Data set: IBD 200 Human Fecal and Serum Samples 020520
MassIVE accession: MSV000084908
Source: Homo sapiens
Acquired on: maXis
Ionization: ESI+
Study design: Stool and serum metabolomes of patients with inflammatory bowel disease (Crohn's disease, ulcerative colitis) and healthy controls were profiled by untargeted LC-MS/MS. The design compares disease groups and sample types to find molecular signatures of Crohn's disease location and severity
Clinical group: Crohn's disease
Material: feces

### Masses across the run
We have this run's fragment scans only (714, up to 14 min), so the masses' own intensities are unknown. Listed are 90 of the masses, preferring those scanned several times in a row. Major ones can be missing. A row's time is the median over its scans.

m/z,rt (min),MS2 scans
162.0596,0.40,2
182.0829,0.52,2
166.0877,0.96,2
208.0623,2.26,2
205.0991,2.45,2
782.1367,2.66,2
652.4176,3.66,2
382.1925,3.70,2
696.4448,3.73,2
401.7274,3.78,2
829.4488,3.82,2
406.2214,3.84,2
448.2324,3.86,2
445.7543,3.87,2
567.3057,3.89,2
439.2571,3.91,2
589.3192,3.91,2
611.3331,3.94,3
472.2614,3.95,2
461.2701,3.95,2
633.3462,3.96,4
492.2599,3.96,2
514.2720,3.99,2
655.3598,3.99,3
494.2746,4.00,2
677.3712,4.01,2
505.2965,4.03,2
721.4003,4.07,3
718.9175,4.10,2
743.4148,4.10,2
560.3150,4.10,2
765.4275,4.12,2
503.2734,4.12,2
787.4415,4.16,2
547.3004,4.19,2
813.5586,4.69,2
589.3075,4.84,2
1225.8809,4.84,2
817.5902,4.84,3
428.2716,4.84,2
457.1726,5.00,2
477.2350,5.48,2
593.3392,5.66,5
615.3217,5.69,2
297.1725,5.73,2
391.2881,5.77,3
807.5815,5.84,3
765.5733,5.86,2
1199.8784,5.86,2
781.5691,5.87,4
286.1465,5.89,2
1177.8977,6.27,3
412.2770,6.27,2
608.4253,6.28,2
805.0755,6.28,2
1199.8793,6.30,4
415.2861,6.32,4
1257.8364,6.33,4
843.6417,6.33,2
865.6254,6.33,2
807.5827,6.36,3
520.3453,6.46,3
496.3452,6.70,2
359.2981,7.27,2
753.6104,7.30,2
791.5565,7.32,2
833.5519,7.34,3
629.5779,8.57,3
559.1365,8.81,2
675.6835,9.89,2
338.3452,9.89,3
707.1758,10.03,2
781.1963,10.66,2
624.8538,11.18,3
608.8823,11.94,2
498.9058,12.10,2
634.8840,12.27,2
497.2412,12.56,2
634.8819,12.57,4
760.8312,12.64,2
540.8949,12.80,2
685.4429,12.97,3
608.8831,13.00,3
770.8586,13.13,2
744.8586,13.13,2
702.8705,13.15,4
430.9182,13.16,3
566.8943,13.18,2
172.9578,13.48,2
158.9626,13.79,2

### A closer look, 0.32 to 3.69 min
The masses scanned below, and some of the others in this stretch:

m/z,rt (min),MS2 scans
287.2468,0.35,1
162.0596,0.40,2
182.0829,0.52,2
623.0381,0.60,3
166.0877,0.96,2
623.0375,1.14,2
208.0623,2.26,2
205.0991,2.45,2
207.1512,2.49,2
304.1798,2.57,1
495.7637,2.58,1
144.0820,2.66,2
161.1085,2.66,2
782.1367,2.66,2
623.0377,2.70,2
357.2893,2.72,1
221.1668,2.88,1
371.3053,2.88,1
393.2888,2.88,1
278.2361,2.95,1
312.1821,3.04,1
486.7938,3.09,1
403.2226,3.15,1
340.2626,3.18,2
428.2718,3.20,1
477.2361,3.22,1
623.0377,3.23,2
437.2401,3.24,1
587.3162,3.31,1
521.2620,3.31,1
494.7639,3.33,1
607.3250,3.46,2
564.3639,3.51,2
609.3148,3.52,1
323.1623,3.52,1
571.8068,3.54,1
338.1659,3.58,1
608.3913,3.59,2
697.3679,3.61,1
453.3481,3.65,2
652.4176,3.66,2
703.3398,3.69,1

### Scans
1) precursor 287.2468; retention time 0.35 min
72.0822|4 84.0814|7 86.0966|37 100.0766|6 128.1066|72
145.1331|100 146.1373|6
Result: Ion formula probably C14H31N4O2+. Estimated probability 0.67.
Annotated peaks:
- 145.1331 C7H17N2O+
- 128.1066 C7H14NO+
- 86.0966 C5H12N+
- 84.0814 C5H10N+

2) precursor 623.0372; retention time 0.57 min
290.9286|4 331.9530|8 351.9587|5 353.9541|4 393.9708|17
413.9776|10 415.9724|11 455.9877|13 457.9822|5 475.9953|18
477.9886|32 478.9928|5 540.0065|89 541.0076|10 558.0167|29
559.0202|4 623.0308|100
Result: Reads as inorganic or metal-containing ion. A better scan would help confirm this. Estimated probability 0.78.

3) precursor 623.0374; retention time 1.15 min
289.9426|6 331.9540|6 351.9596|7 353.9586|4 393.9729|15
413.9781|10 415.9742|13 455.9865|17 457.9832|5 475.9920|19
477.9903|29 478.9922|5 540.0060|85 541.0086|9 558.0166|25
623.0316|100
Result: Reads as inorganic or metal-containing ion. A better scan would help confirm this. Estimated probability 0.78.

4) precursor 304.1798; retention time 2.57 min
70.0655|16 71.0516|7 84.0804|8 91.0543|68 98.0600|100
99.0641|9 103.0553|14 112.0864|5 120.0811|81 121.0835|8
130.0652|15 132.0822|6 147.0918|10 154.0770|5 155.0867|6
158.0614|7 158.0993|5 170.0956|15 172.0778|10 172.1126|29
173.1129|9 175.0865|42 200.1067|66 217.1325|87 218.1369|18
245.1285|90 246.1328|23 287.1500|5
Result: Likely N=C(N)NCCCC1NC(=O)C(Cc2ccccc2)NC1=O or a close isomer (C15H21N5O2, [M+H]+). Estimated probability 0.76.
Annotated peaks:
- 287.1500 C15H19N4O2+
- 245.1285 C14H17N2O2+
- 217.1325 C13H17N2O+
- 200.1067 C13H14NO+
- 175.0865 C10H11N2O+
- 172.1126 C12H14N+
- 170.0956 C12H12N+
- 147.0918 C9H11N2+
- 130.0652 C9H8N+
- 120.0811 C8H10N+
- 112.0864 C5H10N3+
- 98.0600 C5H8NO+
- 91.0543 C7H7+
- 84.0804 C5H10N+
- 70.0655 C4H8N+

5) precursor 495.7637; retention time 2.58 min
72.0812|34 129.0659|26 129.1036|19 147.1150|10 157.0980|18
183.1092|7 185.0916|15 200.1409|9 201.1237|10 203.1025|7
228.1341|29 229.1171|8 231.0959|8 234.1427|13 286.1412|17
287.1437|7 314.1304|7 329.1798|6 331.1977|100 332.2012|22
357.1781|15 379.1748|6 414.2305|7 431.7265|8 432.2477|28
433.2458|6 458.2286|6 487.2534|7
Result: Low-mass fragments fit 129.0659 C5H9N2O2+, 72.0812 C4H10N+.

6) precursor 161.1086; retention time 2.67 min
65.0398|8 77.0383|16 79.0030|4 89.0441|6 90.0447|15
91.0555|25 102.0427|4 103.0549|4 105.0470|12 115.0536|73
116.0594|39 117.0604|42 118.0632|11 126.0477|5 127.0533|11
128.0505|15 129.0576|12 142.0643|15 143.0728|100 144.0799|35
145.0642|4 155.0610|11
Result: Likely Tryptamine, NCCc1c[nH]c2ccccc12 (C10H12N2, [M+H]+). Estimated probability 0.75.
Ranked candidates for C10H12N2 [M+H]+:
- Tryptamine, NCCc1c[nH]c2ccccc12 (0.75)
- something else (0.25)
Annotated peaks:
- 144.0799 C10H10N+
- 143.0728 C10H9N+•
- 129.0576 C9H7N+•
- 115.0536 C9H7+
- 103.0549 C8H7+
- 77.0383 C6H5+ phenyl

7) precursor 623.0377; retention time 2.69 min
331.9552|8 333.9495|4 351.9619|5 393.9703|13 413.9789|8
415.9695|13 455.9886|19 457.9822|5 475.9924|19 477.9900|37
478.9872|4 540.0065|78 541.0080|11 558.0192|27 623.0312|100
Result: Reads as inorganic or metal-containing ion. A better scan would help confirm this. Estimated probability 0.78.

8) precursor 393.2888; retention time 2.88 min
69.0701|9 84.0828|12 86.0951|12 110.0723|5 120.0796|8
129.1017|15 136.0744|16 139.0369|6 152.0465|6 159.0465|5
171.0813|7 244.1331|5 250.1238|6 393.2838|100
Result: Likely formula C19H38N4O3 ([M+Na]+, ion C19H38N4NaO3+). This ion alone may not settle the call. Estimated probability 0.87.
Annotated peaks:
- 393.2838 C19H38N4NaO3+ precursor
- 171.0813 C12H11O+
- 139.0369 C5H8NaO3+
- 136.0744 C6H8N4+•
- 129.1017 C6H13N2O+
- 69.0701 C5H9+

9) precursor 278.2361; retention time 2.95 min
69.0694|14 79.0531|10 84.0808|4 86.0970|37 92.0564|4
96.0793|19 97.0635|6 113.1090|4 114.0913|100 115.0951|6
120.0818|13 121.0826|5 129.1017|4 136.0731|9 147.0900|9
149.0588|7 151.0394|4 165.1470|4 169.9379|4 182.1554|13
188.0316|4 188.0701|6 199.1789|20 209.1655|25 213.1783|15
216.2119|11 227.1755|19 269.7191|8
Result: Low-mass fragments fit 69.0694 C5H9+.

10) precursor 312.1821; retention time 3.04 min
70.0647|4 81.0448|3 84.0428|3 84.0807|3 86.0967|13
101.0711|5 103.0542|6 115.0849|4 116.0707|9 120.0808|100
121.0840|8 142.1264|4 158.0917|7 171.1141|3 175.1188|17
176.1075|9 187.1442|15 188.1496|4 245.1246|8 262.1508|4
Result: Low-mass fragments fit 120.0808 C8H10N+, 116.0707 C5H10NO2+, 103.0542 C8H7+, 101.0711 C4H9N2O+, 86.0967 C5H12N+. Possible markers: 120.0808 (phenylalanine immonium).

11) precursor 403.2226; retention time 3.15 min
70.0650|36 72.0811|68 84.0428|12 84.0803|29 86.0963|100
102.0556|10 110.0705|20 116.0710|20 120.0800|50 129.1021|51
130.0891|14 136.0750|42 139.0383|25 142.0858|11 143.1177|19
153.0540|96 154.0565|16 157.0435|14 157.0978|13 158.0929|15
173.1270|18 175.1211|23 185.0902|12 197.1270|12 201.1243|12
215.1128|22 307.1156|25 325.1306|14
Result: Ion formula probably C17H31N4O7+. This spectrum alone may not be enough to confirm it. Estimated probability 0.69.
Annotated peaks:
- 307.1156 C14H17N3O5+•
- 215.1128 C8H15N4O3+
- 158.0929 C6H12N3O2+
- 157.0978 C7H13N2O2+
- 153.0540 C8H9O3+
- 143.1177 C7H15N2O+
- 142.0858 C7H12NO2+
- 139.0383 C7H7O3+
- 136.0750 C8H10NO+
- 129.1021 C6H13N2O+
- 120.0800 C8H10N+
- 116.0710 C5H10NO2+
- 110.0705 C5H8N3+
- 102.0556 C4H8NO2+
- 86.0963 C5H12N+
- 84.0803 C5H10N+
- 72.0811 C4H10N+
- 70.0650 C4H8N+

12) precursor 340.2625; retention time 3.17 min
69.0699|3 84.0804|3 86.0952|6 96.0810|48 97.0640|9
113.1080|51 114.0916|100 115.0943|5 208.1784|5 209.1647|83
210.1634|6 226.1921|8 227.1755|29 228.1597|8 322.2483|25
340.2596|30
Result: Likely O=C1CCCCCNC(=O)CCCCCNC(=O)CCCCCN1 (C18H33N3O3, [M+H]+). Estimated probability 0.74.
Ranked candidates for C18H33N3O3 [M+H]+:
- O=C1CCCCCNC(=O)CCCCCNC(=O)CCCCCN1 (0.74)
- something else (0.26)
Annotated peaks:
- 340.2596 C18H34N3O3+ precursor
- 322.2483 C18H32N3O2+
- 228.1597 C12H22NO3+
- 227.1755 C12H23N2O2+
- 226.1921 C12H24N3O+
- 209.1647 C12H21N2O+
- 114.0916 C6H12NO+
- 113.1080 C6H13N2+
- 97.0640 C6H9O+
- 96.0810 C6H10N+

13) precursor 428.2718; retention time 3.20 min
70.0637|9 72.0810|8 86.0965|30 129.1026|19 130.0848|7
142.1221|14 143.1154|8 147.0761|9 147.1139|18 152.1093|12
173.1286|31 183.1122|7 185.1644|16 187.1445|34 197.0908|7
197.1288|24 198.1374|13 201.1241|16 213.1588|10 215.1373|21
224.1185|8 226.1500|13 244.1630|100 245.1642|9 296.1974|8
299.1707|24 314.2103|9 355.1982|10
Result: Low-mass fragments fit 173.1286 C8H17N2O2+, 147.0761 C5H11N2O3+, 142.1221 C8H16NO+, 129.1026 C6H13N2O+, 86.0965 C5H12N+, 72.0810 C4H10N+. Possible markers: 86.0965 (leucine or isoleucine immonium).

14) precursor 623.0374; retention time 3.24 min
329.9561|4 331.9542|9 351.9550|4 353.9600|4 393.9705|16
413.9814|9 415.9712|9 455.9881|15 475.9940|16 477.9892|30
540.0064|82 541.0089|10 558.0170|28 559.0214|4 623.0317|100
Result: Reads as inorganic or metal-containing ion. A better scan would help confirm this. Estimated probability 0.78.

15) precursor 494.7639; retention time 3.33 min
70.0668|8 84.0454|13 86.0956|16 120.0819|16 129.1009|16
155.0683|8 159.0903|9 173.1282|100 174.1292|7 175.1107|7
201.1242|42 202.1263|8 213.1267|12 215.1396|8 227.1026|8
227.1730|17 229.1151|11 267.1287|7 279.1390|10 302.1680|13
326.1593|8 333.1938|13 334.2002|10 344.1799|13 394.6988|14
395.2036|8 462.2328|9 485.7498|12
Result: Low-mass fragments fit 173.1282 C8H17N2O2+.

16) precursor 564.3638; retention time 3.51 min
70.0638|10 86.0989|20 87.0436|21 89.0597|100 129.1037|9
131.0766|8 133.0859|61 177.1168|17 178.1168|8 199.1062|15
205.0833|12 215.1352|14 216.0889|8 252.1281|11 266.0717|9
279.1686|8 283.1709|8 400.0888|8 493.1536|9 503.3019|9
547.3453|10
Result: [M+NH4]+ of C24H50O13; best candidate, uncertain: dodecaethylene glycol, OCCOCCOCCOCCOCCOCCOCCOCCOCCOCCOCCOCCO. Estimated probability 0.70. Likely class: Organooxygen compounds.
Ranked candidates for C24H50O13 [M+NH4]+:
- dodecaethylene glycol, OCCOCCOCCOCCOCCOCCOCCOCCOCCOCCOCCOCCO (0.70)
- COC(COCCOCCOCCOCCOCCOCCOCCOCCOCCOCCO)OC (0.03)
- something else (0.27)
Annotated peaks:
- 133.0859 C6H13O3+
- 89.0597 C4H9O2+
- 87.0436 C4H7O2+

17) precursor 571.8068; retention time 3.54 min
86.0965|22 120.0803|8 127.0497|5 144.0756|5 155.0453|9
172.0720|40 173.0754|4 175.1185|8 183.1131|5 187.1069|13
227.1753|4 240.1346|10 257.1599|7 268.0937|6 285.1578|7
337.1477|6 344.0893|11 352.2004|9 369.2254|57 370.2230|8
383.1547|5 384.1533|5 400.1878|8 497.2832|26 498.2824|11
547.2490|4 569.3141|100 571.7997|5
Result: Low-mass fragments fit 172.0720 C6H10N3O3+, 155.0453 C6H7N2O3+, 127.0497 C5H7N2O2+, 120.0803 C8H10N+, 86.0965 C5H12N+. Possible markers: 86.0965 (leucine or isoleucine immonium).

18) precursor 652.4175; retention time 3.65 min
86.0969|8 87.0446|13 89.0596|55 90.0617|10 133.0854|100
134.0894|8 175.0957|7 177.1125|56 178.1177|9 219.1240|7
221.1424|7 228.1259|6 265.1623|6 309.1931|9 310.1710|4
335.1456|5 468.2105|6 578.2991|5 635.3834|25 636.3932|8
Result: Likely HO-PEG14-OH, OCCOCCOCCOCCOCCOCCOCCOCCOCCOCCOCCOCCOCCOCCO (C28H58O15, [M+NH4]+). Estimated probability 0.85.
Ranked candidates for C28H58O15 [M+NH4]+:
- HO-PEG14-OH, OCCOCCOCCOCCOCCOCCOCCOCCOCCOCCOCCOCCOCCOCCO (0.85)
- something else (0.15)
Annotated peaks:
- 635.3834 C28H59O15+
- 177.1125 C8H17O4+
- 175.0957 C8H15O4+
- 133.0854 C6H13O3+
- 89.0596 C4H9O2+
- 87.0446 C4H7O2+

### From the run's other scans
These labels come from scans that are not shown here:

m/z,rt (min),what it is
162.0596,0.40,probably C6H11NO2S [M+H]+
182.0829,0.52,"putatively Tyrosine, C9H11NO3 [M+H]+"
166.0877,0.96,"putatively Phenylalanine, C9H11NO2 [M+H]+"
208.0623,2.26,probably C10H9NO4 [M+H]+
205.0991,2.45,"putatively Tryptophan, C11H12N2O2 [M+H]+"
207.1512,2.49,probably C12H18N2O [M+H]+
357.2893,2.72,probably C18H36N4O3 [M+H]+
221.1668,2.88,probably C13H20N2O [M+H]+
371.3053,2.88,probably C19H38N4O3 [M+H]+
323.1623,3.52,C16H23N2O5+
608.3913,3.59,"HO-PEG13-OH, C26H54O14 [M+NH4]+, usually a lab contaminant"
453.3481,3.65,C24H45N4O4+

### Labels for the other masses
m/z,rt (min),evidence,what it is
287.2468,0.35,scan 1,tentatively C14H31N4O2+
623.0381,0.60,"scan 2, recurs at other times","probably an inorganic or metal-containing ion (perhaps background, or a peak's tail)"
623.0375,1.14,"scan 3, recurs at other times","probably an inorganic or metal-containing ion (perhaps background, or a peak's tail)"
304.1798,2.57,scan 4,"likely N=C(N)NCCCC1NC(=O)C(Cc2ccccc2)NC1=O or an isomer, C15H21N5O2 [M+H]+"
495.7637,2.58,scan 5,not assigned
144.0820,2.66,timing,probably [M+H-NH3]+ of the molecule that gives 161.1085 (likely Tryptamine)
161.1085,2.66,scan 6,"likely Tryptamine, C10H12N2 [M+H]+"
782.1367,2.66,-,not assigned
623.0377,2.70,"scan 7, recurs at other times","probably an inorganic or metal-containing ion (perhaps background, or a peak's tail)"
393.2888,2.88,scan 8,probably C19H38N4O3 [M+Na]+
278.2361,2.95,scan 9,not assigned
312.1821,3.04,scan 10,not assigned
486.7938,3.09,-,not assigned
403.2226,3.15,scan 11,tentatively C17H31N4O7+
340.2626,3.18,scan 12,"likely O=C1CCCCCNC(=O)CCCCCNC(=O)CCCCCN1, C18H33N3O3 [M+H]+, usually a lab contaminant"
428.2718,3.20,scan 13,not assigned
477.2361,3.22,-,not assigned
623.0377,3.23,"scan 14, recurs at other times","probably an inorganic or metal-containing ion (perhaps background, or a peak's tail)"
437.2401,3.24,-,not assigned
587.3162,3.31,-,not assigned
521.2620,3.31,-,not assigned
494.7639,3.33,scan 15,not assigned
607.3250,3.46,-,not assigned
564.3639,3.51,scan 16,"tentatively dodecaethylene glycol, C24H50O13 [M+NH4]+, usually a lab contaminant"
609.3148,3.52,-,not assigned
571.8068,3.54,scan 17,not assigned
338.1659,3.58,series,"likely an ethoxylated polymer, in a series with steps of C2H4O"
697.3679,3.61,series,"likely an ethoxylated polymer, in a series with steps of C2H4O"
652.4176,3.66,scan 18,"likely HO-PEG14-OH, C28H58O15 [M+NH4]+, usually a lab contaminant"
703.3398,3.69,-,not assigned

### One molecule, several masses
- At 2.66 min, 2 masses probably come from one molecule, likely Tryptamine (C10H12N2): 161.1085 [M+H]+ and 144.0820 [M+H-NH3]+.